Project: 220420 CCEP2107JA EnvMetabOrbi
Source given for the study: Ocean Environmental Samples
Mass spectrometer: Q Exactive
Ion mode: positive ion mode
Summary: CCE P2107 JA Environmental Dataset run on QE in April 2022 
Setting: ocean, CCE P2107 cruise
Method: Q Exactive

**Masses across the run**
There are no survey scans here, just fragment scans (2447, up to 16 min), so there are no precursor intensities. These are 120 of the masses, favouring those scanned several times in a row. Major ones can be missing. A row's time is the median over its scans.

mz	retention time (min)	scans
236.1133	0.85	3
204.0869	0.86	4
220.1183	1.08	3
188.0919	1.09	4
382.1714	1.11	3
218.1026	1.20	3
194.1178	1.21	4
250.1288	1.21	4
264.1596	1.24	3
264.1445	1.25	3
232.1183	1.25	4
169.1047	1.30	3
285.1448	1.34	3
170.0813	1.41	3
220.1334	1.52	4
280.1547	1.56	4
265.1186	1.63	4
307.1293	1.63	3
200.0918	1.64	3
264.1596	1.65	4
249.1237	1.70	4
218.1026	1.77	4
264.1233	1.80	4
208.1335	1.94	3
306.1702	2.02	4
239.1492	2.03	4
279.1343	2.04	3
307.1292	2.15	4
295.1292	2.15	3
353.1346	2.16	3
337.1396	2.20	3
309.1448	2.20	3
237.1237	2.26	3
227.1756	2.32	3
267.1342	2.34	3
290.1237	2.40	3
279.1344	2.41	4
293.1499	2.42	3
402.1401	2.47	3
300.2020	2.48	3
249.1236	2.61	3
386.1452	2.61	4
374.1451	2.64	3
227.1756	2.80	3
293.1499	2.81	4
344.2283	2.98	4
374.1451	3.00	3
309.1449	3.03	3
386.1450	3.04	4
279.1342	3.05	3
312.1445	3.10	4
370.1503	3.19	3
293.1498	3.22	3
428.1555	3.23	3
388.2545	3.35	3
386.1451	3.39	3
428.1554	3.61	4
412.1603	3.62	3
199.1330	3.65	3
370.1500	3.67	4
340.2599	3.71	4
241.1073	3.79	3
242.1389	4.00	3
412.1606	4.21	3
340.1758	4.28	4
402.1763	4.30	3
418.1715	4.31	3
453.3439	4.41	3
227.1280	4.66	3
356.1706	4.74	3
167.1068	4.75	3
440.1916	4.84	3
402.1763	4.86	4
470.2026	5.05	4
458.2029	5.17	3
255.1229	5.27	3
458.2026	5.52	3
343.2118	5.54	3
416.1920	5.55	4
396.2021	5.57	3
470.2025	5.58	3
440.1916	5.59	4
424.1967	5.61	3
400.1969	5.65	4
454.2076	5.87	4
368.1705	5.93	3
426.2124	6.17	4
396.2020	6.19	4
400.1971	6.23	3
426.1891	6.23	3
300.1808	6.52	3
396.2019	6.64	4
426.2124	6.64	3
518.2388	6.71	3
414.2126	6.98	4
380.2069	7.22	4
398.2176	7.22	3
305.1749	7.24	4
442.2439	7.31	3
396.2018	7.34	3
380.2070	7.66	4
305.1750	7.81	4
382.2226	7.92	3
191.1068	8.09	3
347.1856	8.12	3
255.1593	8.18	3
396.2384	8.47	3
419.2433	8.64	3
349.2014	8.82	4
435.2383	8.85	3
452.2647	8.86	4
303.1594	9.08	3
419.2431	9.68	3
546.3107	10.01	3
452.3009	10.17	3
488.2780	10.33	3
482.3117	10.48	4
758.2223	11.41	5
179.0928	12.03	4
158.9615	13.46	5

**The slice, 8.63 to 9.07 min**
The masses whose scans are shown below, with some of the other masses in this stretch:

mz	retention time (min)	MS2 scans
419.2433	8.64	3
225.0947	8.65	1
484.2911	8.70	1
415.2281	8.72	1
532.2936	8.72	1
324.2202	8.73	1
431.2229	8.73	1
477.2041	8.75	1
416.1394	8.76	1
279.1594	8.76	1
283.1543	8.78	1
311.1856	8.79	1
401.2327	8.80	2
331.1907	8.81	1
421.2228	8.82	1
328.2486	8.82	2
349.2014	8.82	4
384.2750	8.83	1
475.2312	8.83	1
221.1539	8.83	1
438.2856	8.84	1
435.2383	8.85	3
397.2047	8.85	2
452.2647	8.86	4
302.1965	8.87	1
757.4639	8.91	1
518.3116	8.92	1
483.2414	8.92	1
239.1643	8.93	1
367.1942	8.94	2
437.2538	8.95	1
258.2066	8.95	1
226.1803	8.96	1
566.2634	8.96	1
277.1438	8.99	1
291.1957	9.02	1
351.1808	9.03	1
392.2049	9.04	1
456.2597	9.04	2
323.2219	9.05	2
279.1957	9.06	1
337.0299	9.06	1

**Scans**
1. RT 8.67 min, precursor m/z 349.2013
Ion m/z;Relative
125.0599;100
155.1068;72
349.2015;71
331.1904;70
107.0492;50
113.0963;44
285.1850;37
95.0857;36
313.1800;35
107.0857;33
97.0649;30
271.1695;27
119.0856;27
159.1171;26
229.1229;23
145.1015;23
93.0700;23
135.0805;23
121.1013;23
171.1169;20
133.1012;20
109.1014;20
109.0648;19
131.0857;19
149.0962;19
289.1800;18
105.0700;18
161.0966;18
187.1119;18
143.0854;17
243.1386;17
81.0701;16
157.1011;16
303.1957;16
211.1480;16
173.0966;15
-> Ion C20H29O5+, likely [M+H]+ of C20H28O5; structure open.
Assigned peaks:
  m/z 81.0701 C6H9+
  m/z 93.0700 C7H9+
  m/z 95.0857 C7H11+
  m/z 97.0649 C6H9O+
  m/z 105.0700 C8H9+
  m/z 107.0492 C7H7O+
  m/z 107.0857 C8H11+
  m/z 109.0648 C7H9O+
  m/z 109.1014 C8H13+
  m/z 113.0963 C7H13O+
  m/z 119.0856 C9H11+
  m/z 125.0599 C7H9O2+
  m/z 135.0805 C9H11O+
  m/z 143.0854 C11H11+
  m/z 155.1068 C9H15O2+
  m/z 157.1011 C12H13+
  m/z 159.1171 C12H15+
  m/z 161.0966 C11H13O+
  m/z 171.1169 C13H15+
  m/z 173.0966 C12H13O+
  m/z 187.1119 C13H15O+
  m/z 211.1480 C16H19+
  m/z 229.1229 C15H17O2+
  m/z 243.1386 C16H19O2+
  m/z 271.1695 C18H23O2+ (C2H6O3 lost)
  m/z 285.1850 C19H25O2+ (CH2O2 + H2O lost)
  m/z 289.1800 C18H25O3+ (C2H4O2 lost)
  m/z 303.1957 C19H27O3+ (CH2O2 lost)
  m/z 313.1800 C20H25O3+ (2 H2O lost)
  m/z 331.1904 C20H27O4+ (H2O lost)
  m/z 349.2015 C20H29O5+ (precursor)

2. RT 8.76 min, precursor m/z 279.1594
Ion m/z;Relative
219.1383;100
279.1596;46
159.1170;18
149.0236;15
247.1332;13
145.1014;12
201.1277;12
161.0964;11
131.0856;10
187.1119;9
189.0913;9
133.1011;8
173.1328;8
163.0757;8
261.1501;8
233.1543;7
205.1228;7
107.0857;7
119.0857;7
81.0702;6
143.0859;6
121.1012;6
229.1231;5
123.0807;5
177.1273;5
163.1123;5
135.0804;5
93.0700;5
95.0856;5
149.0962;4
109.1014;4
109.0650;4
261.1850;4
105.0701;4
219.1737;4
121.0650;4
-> Ion formula C16H23O4+; adduct and structure open.
Assigned peaks:
  m/z 81.0702 C6H9+
  m/z 93.0700 C7H9+
  m/z 95.0856 C7H11+
  m/z 105.0701 C8H9+
  m/z 107.0857 C8H11+
  m/z 109.0650 C7H9O+
  m/z 109.1014 C8H13+
  m/z 119.0857 C9H11+
  m/z 123.0807 C8H11O+
  m/z 135.0804 C9H11O+
  m/z 143.0859 C11H11+
  m/z 149.0236 C8H5O3+
  m/z 159.1170 C12H15+
  m/z 161.0964 C11H13O+
  m/z 163.0757 C10H11O2+
  m/z 163.1123 C11H15O+
  m/z 173.1328 C13H17+
  m/z 177.1273 C12H17O+
  m/z 187.1119 C13H15O+ (C3H8O3 lost)
  m/z 189.0913 C12H13O2+ (C4H10O2 lost)
  m/z 201.1277 C14H17O+ (C2H6O3 lost)
  m/z 205.1228 C13H17O2+ (C3H6O2 lost)
  m/z 219.1383 C14H19O2+ (C2H4O2 lost)
  m/z 229.1231 C15H17O2+
  m/z 233.1543 C15H21O2+ (CH2O2 lost)
  m/z 247.1332 C15H19O3+ (CH4O lost)
  m/z 279.1596 C16H23O4+ (precursor)

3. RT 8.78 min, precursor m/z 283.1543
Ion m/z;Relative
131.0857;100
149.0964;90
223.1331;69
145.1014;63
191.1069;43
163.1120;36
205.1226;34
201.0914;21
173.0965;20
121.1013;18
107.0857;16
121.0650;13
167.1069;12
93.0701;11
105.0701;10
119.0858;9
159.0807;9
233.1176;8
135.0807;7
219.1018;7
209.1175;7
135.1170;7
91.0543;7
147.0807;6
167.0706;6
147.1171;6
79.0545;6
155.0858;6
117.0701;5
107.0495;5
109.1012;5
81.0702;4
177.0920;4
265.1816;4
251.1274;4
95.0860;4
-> Ion C15H23O5+, likely [M+H]+ of C15H22O5; structure open.
Assigned peaks:
  m/z 79.0545 C6H7+
  m/z 81.0702 C6H9+
  m/z 91.0543 C7H7+
  m/z 93.0701 C7H9+
  m/z 105.0701 C8H9+
  m/z 107.0495 C7H7O+
  m/z 107.0857 C8H11+
  m/z 109.1012 C8H13+
  m/z 117.0701 C9H9+
  m/z 119.0858 C9H11+
  m/z 121.0650 C8H9O+
  m/z 135.0807 C9H11O+
  m/z 135.1170 C10H15+
  m/z 147.0807 C10H11O+
  m/z 147.1171 C11H15+
  m/z 155.0858 C12H11+
  m/z 163.1120 C11H15O+
  m/z 167.0706 C9H11O3+
  m/z 167.1069 C10H15O2+
  m/z 173.0965 C12H13O+
  m/z 191.1069 C12H15O2+ (C3H8O3 lost)
  m/z 201.0914 C13H13O2+
  m/z 205.1226 C13H17O2+ (C2H6O3 lost)
  m/z 209.1175 C12H17O3+ (C3H6O2 lost)
  m/z 219.1018 C13H15O3+
  m/z 223.1331 C13H19O3+ (C2H4O2 lost)
  m/z 233.1176 C14H17O3+

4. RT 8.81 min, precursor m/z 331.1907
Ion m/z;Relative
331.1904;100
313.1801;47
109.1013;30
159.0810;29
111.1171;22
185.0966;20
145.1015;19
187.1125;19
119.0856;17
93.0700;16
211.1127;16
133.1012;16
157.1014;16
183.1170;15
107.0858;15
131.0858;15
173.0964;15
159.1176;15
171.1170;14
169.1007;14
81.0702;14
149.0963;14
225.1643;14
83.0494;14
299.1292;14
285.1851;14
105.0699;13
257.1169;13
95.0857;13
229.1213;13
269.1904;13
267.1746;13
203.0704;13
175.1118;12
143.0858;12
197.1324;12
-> Elutes with scan 1, and the two masses fit one molecule, C20H28O5, as [M+H]+ there and [M+H-H2O]+ here. So this ion is probably C20H27O4+.
Assigned peaks:
  m/z 81.0702 C6H9+
  m/z 83.0494 C5H7O+
  m/z 93.0700 C7H9+
  m/z 95.0857 C7H11+
  m/z 105.0699 C8H9+
  m/z 107.0858 C8H11+
  m/z 109.1013 C8H13+
  m/z 111.1171 C8H15+
  m/z 119.0856 C9H11+
  m/z 143.0858 C11H11+
  m/z 157.1014 C12H13+
  m/z 159.0810 C11H11O+
  m/z 159.1176 C12H15+
  m/z 169.1007 C13H13+
  m/z 171.1170 C13H15+
  m/z 173.0964 C12H13O+
  m/z 175.1118 C12H15O+
  m/z 183.1170 C14H15+
  m/z 185.0966 C13H13O+
  m/z 187.1125 C13H15O+
  m/z 197.1324 C15H17+
  m/z 203.0704 C12H11O3+
  m/z 211.1127 C15H15O+
  m/z 225.1643 C17H21+
  m/z 257.1169 C16H17O3+ (C4H10O lost)
  m/z 267.1746 C19H23O+ (CH2O2 + H2O lost)
  m/z 269.1904 C19H25O+ (CH2O3 lost)
  m/z 285.1851 C19H25O2+ (CH2O2 lost)
  m/z 313.1801 C20H25O3+ (H2O lost)
  m/z 331.1904 C20H27O4+ (precursor)

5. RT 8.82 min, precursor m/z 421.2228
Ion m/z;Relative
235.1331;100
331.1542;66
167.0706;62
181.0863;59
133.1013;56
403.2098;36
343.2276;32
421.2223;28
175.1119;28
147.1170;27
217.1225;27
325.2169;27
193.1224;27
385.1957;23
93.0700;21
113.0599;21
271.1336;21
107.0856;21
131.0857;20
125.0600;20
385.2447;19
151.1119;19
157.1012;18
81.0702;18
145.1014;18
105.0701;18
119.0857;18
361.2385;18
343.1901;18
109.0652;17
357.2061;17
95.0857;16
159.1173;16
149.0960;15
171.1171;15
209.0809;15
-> Ion formula C23H33O7+; adduct and structure open.
Assigned peaks:
  m/z 81.0702 C6H9+
  m/z 93.0700 C7H9+
  m/z 95.0857 C7H11+
  m/z 105.0701 C8H9+
  m/z 107.0856 C8H11+
  m/z 109.0652 C7H9O+
  m/z 113.0599 C6H9O2+
  m/z 119.0857 C9H11+
  m/z 125.0600 C7H9O2+
  m/z 147.1170 C11H15+
  m/z 151.1119 C10H15O+
  m/z 157.1012 C12H13+
  m/z 159.1173 C12H15+
  m/z 167.0706 C9H11O3+
  m/z 171.1171 C13H15+
  m/z 175.1119 C12H15O+
  m/z 181.0863 C10H13O3+
  m/z 193.1224 C12H17O2+
  m/z 209.0809 C11H13O4+
  m/z 217.1225 C14H17O2+
  m/z 235.1331 C14H19O3+
  m/z 271.1336 C17H19O3+
  m/z 325.2169 C22H29O2+ (CH4O5 lost)
  m/z 331.1542 C19H23O5+ (C4H10O2 lost)
  m/z 343.1901 C21H27O4+ (C2H6O3 lost)
  m/z 343.2276 C22H31O3+ (CH2O4 lost)
  m/z 357.2061 C22H29O4+ (CH2O2 + H2O lost)
  m/z 421.2223 C23H33O7+ (precursor)

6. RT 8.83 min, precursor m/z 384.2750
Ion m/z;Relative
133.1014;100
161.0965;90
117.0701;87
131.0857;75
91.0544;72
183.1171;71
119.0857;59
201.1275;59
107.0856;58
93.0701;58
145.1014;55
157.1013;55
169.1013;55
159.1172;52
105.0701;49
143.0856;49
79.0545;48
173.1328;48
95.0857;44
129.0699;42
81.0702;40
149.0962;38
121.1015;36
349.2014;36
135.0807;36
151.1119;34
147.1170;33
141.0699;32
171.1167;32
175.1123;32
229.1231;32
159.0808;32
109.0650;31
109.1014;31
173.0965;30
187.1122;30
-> Ion formula C21H38NO5+; adduct and structure open.
Assigned peaks:
  m/z 79.0545 C6H7+
  m/z 81.0702 C6H9+
  m/z 91.0544 C7H7+
  m/z 93.0701 C7H9+
  m/z 95.0857 C7H11+
  m/z 105.0701 C8H9+
  m/z 107.0856 C8H11+
  m/z 109.0650 C7H9O+
  m/z 109.1014 C8H13+
  m/z 117.0701 C9H9+
  m/z 119.0857 C9H11+
  m/z 129.0699 C10H9+
  m/z 135.0807 C9H11O+
  m/z 141.0699 C11H9+
  m/z 143.0856 C11H11+
  m/z 147.1170 C11H15+
  m/z 151.1119 C10H15O+
  m/z 157.1013 C12H13+
  m/z 159.0808 C11H11O+
  m/z 159.1172 C12H15+
  m/z 161.0965 C11H13O+
  m/z 169.1013 C13H13+
  m/z 171.1167 C13H15+
  m/z 173.0965 C12H13O+
  m/z 173.1328 C13H17+
  m/z 175.1123 C12H15O+
  m/z 183.1171 C14H15+
  m/z 187.1122 C13H15O+
  m/z 201.1275 C14H17O+

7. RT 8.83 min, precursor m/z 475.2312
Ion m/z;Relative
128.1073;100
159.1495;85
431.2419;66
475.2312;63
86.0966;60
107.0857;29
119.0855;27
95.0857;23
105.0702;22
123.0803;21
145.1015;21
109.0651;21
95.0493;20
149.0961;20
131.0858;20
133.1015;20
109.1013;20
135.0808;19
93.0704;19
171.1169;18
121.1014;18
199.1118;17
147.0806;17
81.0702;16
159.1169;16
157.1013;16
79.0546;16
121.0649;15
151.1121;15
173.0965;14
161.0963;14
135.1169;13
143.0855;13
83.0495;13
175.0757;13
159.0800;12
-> Mass differences fit CO2 to 431.2419. By mass alone: 171.1169 C13H15+, 159.1495 C8H19N2O+, 159.1169 C12H15+, 157.1013 C12H13+, 151.1121 C10H15O+, 143.0855 C11H11+, 135.1169 C10H15+, 135.0808 C9H11O+, 128.1073 C7H14NO+, 123.0803 C8H11O+, 121.0649 C8H9O+, 119.0855 C9H11+, 109.1013 C8H13+, 109.0651 C7H9O+, 107.0857 C8H11+, 105.0702 C8H9+, 95.0857 C7H11+, 95.0493 C6H7O+, 93.0704 C7H9+, 86.0966 C5H12N+, 83.0495 C5H7O+, 81.0702 C6H9+, 79.0546 C6H7+.

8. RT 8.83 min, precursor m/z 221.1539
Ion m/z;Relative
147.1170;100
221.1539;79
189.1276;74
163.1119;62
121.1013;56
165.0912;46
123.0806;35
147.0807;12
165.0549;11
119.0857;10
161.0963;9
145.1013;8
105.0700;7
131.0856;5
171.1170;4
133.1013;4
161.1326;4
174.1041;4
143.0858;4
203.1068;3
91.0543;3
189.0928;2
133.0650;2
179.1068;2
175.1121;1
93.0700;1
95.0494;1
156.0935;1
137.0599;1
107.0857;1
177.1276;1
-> Ion formula C14H21O2+; adduct and structure open.
Assigned peaks:
  m/z 105.0700 C8H9+
  m/z 119.0857 C9H11+
  m/z 123.0806 C8H11O+ (C6H10O lost)
  m/z 147.0807 C10H11O+ (C4H10O lost)
  m/z 147.1170 C11H15+ (C3H6O2 lost)
  m/z 161.0963 C11H13O+ (C3H8O lost)
  m/z 161.1326 C12H17+ (C2H4O2 lost)
  m/z 163.1119 C11H15O+ (C3H6O lost)
  m/z 165.0912 C10H13O2+ (C4H8 lost)
  m/z 171.1170 C13H15+
  m/z 189.1276 C13H17O+ (CH4O lost)
  m/z 221.1539 C14H21O2+ (precursor)

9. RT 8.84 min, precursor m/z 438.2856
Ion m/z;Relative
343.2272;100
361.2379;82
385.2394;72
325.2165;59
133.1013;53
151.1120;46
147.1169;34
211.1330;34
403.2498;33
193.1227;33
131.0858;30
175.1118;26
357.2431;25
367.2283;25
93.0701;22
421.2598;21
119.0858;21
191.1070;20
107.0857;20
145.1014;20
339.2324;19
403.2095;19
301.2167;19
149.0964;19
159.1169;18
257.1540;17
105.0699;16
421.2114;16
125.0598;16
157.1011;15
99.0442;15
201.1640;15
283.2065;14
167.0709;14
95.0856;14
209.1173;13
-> Ion C24H40NO6+, likely [M+NH4]+ of C24H36O6; structure open.
Assigned peaks:
  m/z 93.0701 C7H9+
  m/z 95.0856 C7H11+
  m/z 99.0442 C5H7O2+
  m/z 105.0699 C8H9+
  m/z 107.0857 C8H11+
  m/z 119.0858 C9H11+
  m/z 125.0598 C7H9O2+
  m/z 147.1169 C11H15+
  m/z 151.1120 C10H15O+
  m/z 157.1011 C12H13+
  m/z 159.1169 C12H15+
  m/z 167.0709 C9H11O3+
  m/z 175.1118 C12H15O+
  m/z 191.1070 C12H15O2+
  m/z 193.1227 C12H17O2+
  m/z 201.1640 C15H21+
  m/z 209.1173 C12H17O3+
  m/z 211.1330 C12H19O3+
  m/z 301.2167 C20H29O2+
  m/z 325.2165 C22H29O2+
  m/z 339.2324 C23H31O2+
  m/z 343.2272 C22H31O3+
  m/z 357.2431 C23H33O3+
  m/z 361.2379 C22H33O4+ (C2H7NO2 lost)
  m/z 367.2283 C24H31O3+
  m/z 421.2598 C24H37O6+ (NH3 lost)

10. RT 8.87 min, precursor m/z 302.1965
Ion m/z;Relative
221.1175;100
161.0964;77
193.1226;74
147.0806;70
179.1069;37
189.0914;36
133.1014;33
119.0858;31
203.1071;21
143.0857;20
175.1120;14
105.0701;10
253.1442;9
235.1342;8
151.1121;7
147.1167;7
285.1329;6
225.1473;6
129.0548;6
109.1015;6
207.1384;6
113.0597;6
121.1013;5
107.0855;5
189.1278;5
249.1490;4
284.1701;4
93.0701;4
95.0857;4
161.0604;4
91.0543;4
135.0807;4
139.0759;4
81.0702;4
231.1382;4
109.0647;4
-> Ion C15H28NO5+, likely [M+NH4]+ of C15H24O5; structure open.
Assigned peaks:
  m/z 91.0543 C7H7+
  m/z 93.0701 C7H9+
  m/z 95.0857 C7H11+
  m/z 105.0701 C8H9+
  m/z 107.0855 C8H11+
  m/z 109.1015 C8H13+
  m/z 113.0597 C6H9O2+
  m/z 119.0858 C9H11+
  m/z 129.0548 C6H9O3+
  m/z 135.0807 C9H11O+
  m/z 143.0857 C11H11+
  m/z 147.0806 C10H11O+
  m/z 147.1167 C11H15+
  m/z 151.1121 C10H15O+
  m/z 161.0604 C10H9O2+
  m/z 161.0964 C11H13O+
  m/z 175.1120 C12H15O+
  m/z 189.0914 C12H13O2+
  m/z 189.1278 C13H17O+
  m/z 193.1226 C12H17O2+
  m/z 203.1071 C13H15O2+
  m/z 207.1384 C13H19O2+
  m/z 221.1175 C13H17O3+
  m/z 235.1342 C14H19O3+
  m/z 249.1490 C15H21O3+ (2 H2O + NH3 lost)
  m/z 253.1442 C14H21O4+

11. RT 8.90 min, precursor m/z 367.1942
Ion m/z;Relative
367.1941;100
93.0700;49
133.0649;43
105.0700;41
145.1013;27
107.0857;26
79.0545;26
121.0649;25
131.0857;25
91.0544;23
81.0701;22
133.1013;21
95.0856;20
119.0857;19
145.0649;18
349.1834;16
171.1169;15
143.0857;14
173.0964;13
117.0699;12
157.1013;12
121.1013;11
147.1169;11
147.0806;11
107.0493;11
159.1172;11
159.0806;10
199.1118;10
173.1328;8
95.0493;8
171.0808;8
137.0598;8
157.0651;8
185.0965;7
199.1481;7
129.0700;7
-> Ion C20H31O4S+; neutral C20H30O4S, RDBE 6; structure open.
Assigned peaks:
  m/z 79.0545 C6H7+
  m/z 81.0701 C6H9+
  m/z 91.0544 C7H7+
  m/z 93.0700 C7H9+
  m/z 95.0493 C6H7O+
  m/z 95.0856 C7H11+
  m/z 105.0700 C8H9+
  m/z 107.0493 C7H7O+
  m/z 107.0857 C8H11+
  m/z 117.0699 C9H9+
  m/z 119.0857 C9H11+
  m/z 121.0649 C8H9O+
  m/z 129.0700 C10H9+
  m/z 133.0649 C9H9O+
  m/z 137.0598 C8H9O2+
  m/z 143.0857 C11H11+
  m/z 145.0649 C10H9O+
  m/z 147.0806 C10H11O+
  m/z 147.1169 C11H15+
  m/z 157.0651 C11H9O+
  m/z 157.1013 C12H13+
  m/z 159.0806 C11H11O+
  m/z 159.1172 C12H15+
  m/z 171.0808 C12H11O+
  m/z 171.1169 C13H15+
  m/z 173.0964 C12H13O+
  m/z 173.1328 C13H17+
  m/z 185.0965 C13H13O+
  m/z 199.1118 C14H15O+
  m/z 199.1481 C15H19+
  m/z 349.1834 C20H29O3S+ (H2O lost)
  m/z 367.1941 C20H31O4S+ (precursor)

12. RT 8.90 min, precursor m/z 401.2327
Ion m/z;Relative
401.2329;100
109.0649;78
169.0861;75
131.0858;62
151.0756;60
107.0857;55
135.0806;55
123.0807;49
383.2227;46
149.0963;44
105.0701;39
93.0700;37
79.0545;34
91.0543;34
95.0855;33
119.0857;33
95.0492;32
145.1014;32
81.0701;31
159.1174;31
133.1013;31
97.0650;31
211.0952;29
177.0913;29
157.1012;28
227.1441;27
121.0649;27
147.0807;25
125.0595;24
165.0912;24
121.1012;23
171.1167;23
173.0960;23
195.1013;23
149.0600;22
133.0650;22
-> Ion formula C24H33O5+; adduct and structure open.
Assigned peaks:
  m/z 79.0545 C6H7+
  m/z 81.0701 C6H9+
  m/z 91.0543 C7H7+
  m/z 93.0700 C7H9+
  m/z 95.0492 C6H7O+
  m/z 95.0855 C7H11+
  m/z 97.0650 C6H9O+
  m/z 105.0701 C8H9+
  m/z 107.0857 C8H11+
  m/z 109.0649 C7H9O+
  m/z 119.0857 C9H11+
  m/z 121.0649 C8H9O+
  m/z 123.0807 C8H11O+
  m/z 125.0595 C7H9O2+
  m/z 133.0650 C9H9O+
  m/z 135.0806 C9H11O+
  m/z 147.0807 C10H11O+
  m/z 149.0600 C9H9O2+
  m/z 151.0756 C9H11O2+
  m/z 157.1012 C12H13+
  m/z 159.1174 C12H15+
  m/z 165.0912 C10H13O2+
  m/z 169.0861 C9H13O3+
  m/z 171.1167 C13H15+
  m/z 173.0960 C12H13O+
  m/z 177.0913 C11H13O2+
  m/z 195.1013 C11H15O3+
  m/z 227.1441 C16H19O+
  m/z 383.2227 C24H31O4+ (H2O lost)
  m/z 401.2329 C24H33O5+ (precursor)

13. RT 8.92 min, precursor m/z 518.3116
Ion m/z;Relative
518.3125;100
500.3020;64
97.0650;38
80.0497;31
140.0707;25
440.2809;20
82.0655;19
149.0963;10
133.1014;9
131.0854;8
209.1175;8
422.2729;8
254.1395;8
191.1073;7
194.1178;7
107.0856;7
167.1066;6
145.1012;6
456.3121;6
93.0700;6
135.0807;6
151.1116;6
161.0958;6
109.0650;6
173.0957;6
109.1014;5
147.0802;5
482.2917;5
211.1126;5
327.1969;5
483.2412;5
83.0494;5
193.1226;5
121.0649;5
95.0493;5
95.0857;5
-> Ion formula C29H44NO7+; adduct and structure open.
Assigned peaks:
  m/z 80.0497 C5H6N+
  m/z 82.0655 C5H8N+
  m/z 83.0494 C5H7O+
  m/z 93.0700 C7H9+
  m/z 95.0493 C6H7O+
  m/z 95.0857 C7H11+
  m/z 97.0650 C6H9O+
  m/z 107.0856 C8H11+
  m/z 109.0650 C7H9O+
  m/z 109.1014 C8H13+
  m/z 121.0649 C8H9O+
  m/z 135.0807 C9H11O+
  m/z 140.0707 C7H10NO2+
  m/z 147.0802 C10H11O+
  m/z 151.1116 C10H15O+
  m/z 161.0958 C11H13O+
  m/z 167.1066 C10H15O2+
  m/z 173.0957 C12H13O+
  m/z 191.1073 C12H15O2+
  m/z 193.1226 C12H17O2+
  m/z 194.1178 C11H16NO2+
  m/z 209.1175 C12H17O3+
  m/z 211.1126 C15H15O+
  m/z 254.1395 C13H20NO4+
  m/z 440.2809 C27H38NO4+ (C2H6O3 lost)
  m/z 456.3121 C28H42NO4+ (CH2O3 lost)
  m/z 482.2917 C29H40NO5+ (2 H2O lost)
  m/z 500.3020 C29H42NO6+ (H2O lost)
  m/z 518.3125 C29H44NO7+ (precursor)

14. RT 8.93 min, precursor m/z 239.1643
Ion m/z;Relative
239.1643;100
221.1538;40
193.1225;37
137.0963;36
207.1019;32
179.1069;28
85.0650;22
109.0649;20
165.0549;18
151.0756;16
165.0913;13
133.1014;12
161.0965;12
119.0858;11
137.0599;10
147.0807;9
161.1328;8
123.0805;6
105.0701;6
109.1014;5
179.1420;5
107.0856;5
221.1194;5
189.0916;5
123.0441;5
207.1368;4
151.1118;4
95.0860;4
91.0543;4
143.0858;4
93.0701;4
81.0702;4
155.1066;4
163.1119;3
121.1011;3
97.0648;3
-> Ion formula C14H23O3+; adduct and structure open.
Assigned peaks:
  m/z 81.0702 C6H9+
  m/z 85.0650 C5H9O+
  m/z 91.0543 C7H7+
  m/z 93.0701 C7H9+
  m/z 95.0860 C7H11+
  m/z 97.0648 C6H9O+
  m/z 105.0701 C8H9+
  m/z 107.0856 C8H11+
  m/z 109.0649 C7H9O+
  m/z 109.1014 C8H13+
  m/z 119.0858 C9H11+
  m/z 123.0441 C7H7O2+
  m/z 123.0805 C8H11O+
  m/z 137.0599 C8H9O2+
  m/z 137.0963 C9H13O+
  m/z 143.0858 C11H11+
  m/z 151.0756 C9H11O2+ (C5H12O lost)
  m/z 151.1118 C10H15O+ (C4H8O2 lost)
  m/z 155.1066 C9H15O2+ (C5H8O lost)
  m/z 161.0965 C11H13O+
  m/z 161.1328 C12H17+ (C2H6O3 lost)
  m/z 163.1119 C11H15O+ (C3H8O2 lost)
  m/z 165.0913 C10H13O2+ (C4H10O lost)
  m/z 179.1069 C11H15O2+ (C3H8O lost)
  m/z 193.1225 C12H17O2+ (C2H6O lost)
  m/z 221.1538 C14H21O2+ (H2O lost)
  m/z 239.1643 C14H23O3+ (precursor)

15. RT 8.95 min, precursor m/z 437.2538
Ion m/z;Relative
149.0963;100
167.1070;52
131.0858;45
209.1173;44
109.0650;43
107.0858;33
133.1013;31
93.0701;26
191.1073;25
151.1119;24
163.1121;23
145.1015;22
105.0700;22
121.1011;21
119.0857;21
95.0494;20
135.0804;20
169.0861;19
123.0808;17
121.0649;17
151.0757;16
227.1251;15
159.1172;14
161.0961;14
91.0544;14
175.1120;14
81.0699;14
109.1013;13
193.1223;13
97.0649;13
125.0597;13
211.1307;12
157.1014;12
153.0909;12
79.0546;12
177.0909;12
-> Ion C24H37O7+, likely [M+H]+ of C24H36O7; structure open.
Assigned peaks:
  m/z 79.0546 C6H7+
  m/z 81.0699 C6H9+
  m/z 91.0544 C7H7+
  m/z 93.0701 C7H9+
  m/z 95.0494 C6H7O+
  m/z 97.0649 C6H9O+
  m/z 105.0700 C8H9+
  m/z 107.0858 C8H11+
  m/z 109.0650 C7H9O+
  m/z 109.1013 C8H13+
  m/z 119.0857 C9H11+
  m/z 121.0649 C8H9O+
  m/z 123.0808 C8H11O+
  m/z 125.0597 C7H9O2+
  m/z 135.0804 C9H11O+
  m/z 151.0757 C9H11O2+
  m/z 151.1119 C10H15O+
  m/z 153.0909 C9H13O2+
  m/z 157.1014 C12H13+
  m/z 159.1172 C12H15+
  m/z 161.0961 C11H13O+
  m/z 163.1121 C11H15O+
  m/z 167.1070 C10H15O2+
  m/z 169.0861 C9H13O3+
  m/z 175.1120 C12H15O+
  m/z 177.0909 C11H13O2+
  m/z 191.1073 C12H15O2+
  m/z 193.1223 C12H17O2+
  m/z 209.1173 C12H17O3+

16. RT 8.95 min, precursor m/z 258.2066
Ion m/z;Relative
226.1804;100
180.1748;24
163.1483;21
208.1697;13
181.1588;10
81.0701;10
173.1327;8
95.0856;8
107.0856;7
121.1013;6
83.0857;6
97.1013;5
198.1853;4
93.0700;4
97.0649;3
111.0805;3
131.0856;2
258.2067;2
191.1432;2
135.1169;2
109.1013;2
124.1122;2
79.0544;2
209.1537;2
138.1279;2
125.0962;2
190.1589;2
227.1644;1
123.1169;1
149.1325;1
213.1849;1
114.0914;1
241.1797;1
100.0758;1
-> Ion formula C14H28NO3+; adduct and structure open. Class: Fatty Acyls.
Assigned peaks:
  m/z 81.0701 C6H9+
  m/z 83.0857 C6H11+
  m/z 95.0856 C7H11+
  m/z 97.1013 C7H13+
  m/z 107.0856 C8H11+
  m/z 163.1483 C12H19+
  m/z 173.1327 C13H17+
  m/z 180.1748 C12H22N+ (C2H6O3 lost)
  m/z 181.1588 C12H21O+ (C2H7NO2 lost)
  m/z 198.1853 C12H24NO+ (C2H4O2 lost)
  m/z 208.1697 C13H22NO+
  m/z 226.1804 C13H24NO2+ (CH4O lost)
  m/z 258.2067 C14H28NO3+ (precursor)

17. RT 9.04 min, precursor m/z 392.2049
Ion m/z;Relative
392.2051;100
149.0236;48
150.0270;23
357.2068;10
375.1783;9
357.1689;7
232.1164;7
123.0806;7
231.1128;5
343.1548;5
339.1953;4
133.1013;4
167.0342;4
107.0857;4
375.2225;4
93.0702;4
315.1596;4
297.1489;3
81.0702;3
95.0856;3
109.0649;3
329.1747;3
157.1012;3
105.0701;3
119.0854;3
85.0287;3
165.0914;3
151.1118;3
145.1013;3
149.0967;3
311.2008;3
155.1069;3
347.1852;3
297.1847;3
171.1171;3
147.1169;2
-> Ion formula C19H31NNaO6+; adduct and structure open. Another ion of the same compound would help confirm this.
Assigned peaks:
  m/z 81.0702 C6H9+
  m/z 85.0287 C4H5O2+
  m/z 93.0702 C7H9+
  m/z 95.0856 C7H11+
  m/z 105.0701 C8H9+
  m/z 107.0857 C8H11+
  m/z 109.0649 C7H9O+
  m/z 119.0854 C9H11+
  m/z 123.0806 C8H11O+
  m/z 147.1169 C11H15+
  m/z 149.0236 C8H5O3+
  m/z 151.1118 C10H15O+
  m/z 155.1069 C9H15O2+
  m/z 157.1012 C12H13+
  m/z 165.0914 C10H13O2+
  m/z 167.0342 C8H7O4+
  m/z 171.1171 C13H15+
  m/z 232.1164 C8H19NNaO5+
  m/z 297.1489 C19H21O3+
  m/z 315.1596 C19H23O4+
  m/z 375.1783 C19H28NaO6+ (NH3 lost)
  m/z 392.2051 C19H31NNaO6+ (precursor)

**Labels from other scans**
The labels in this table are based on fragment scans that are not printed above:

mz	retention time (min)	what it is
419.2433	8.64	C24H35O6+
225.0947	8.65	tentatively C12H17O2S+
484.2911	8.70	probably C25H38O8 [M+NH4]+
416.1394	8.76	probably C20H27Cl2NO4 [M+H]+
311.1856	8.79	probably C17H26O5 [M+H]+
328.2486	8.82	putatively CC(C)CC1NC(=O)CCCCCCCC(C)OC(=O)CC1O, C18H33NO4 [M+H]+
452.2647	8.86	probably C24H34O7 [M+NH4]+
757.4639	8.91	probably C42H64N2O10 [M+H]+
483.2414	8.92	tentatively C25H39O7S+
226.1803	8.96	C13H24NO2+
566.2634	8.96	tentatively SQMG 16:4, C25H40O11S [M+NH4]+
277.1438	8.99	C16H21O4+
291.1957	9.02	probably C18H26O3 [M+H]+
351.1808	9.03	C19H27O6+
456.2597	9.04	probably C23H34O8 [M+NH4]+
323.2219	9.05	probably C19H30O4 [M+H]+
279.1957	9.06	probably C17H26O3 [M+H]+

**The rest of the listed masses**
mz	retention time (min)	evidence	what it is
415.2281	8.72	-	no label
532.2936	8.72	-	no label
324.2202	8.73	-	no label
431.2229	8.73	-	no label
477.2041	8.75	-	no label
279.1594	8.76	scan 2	C16H23O4+
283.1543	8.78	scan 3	probably C15H22O5 [M+H]+
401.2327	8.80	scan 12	C24H33O5+
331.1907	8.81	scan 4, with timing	probably [M+H-H2O]+ of the molecule that gives 349.2014 (C20H28O5)
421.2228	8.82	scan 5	C23H33O7+
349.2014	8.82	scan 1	probably C20H28O5 [M+H]+
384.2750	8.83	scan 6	C21H38NO5+
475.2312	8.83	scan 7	no label
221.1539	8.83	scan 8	C14H21O2+
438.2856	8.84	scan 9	probably C24H36O6 [M+NH4]+
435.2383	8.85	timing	probably [M+H]+ of the molecule that gives 452.2647 (C24H34O7)
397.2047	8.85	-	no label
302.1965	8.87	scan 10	probably C15H24O5 [M+NH4]+
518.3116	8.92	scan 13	C29H44NO7+
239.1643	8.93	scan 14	C14H23O3+
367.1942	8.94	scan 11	C20H31O4S+
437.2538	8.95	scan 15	probably C24H36O7 [M+H]+
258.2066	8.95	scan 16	C14H28NO3+
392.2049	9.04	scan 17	probably C19H31NNaO6+
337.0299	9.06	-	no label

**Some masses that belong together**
- At 8.82 min, 2 masses probably come from one molecule, C20H28O5: 349.2014 [M+H]+ and 331.1907 [M+H-H2O]+.
- At 8.86 min, 2 masses probably come from one molecule, C24H34O7: 452.2647 [M+NH4]+ and 435.2383 [M+H]+.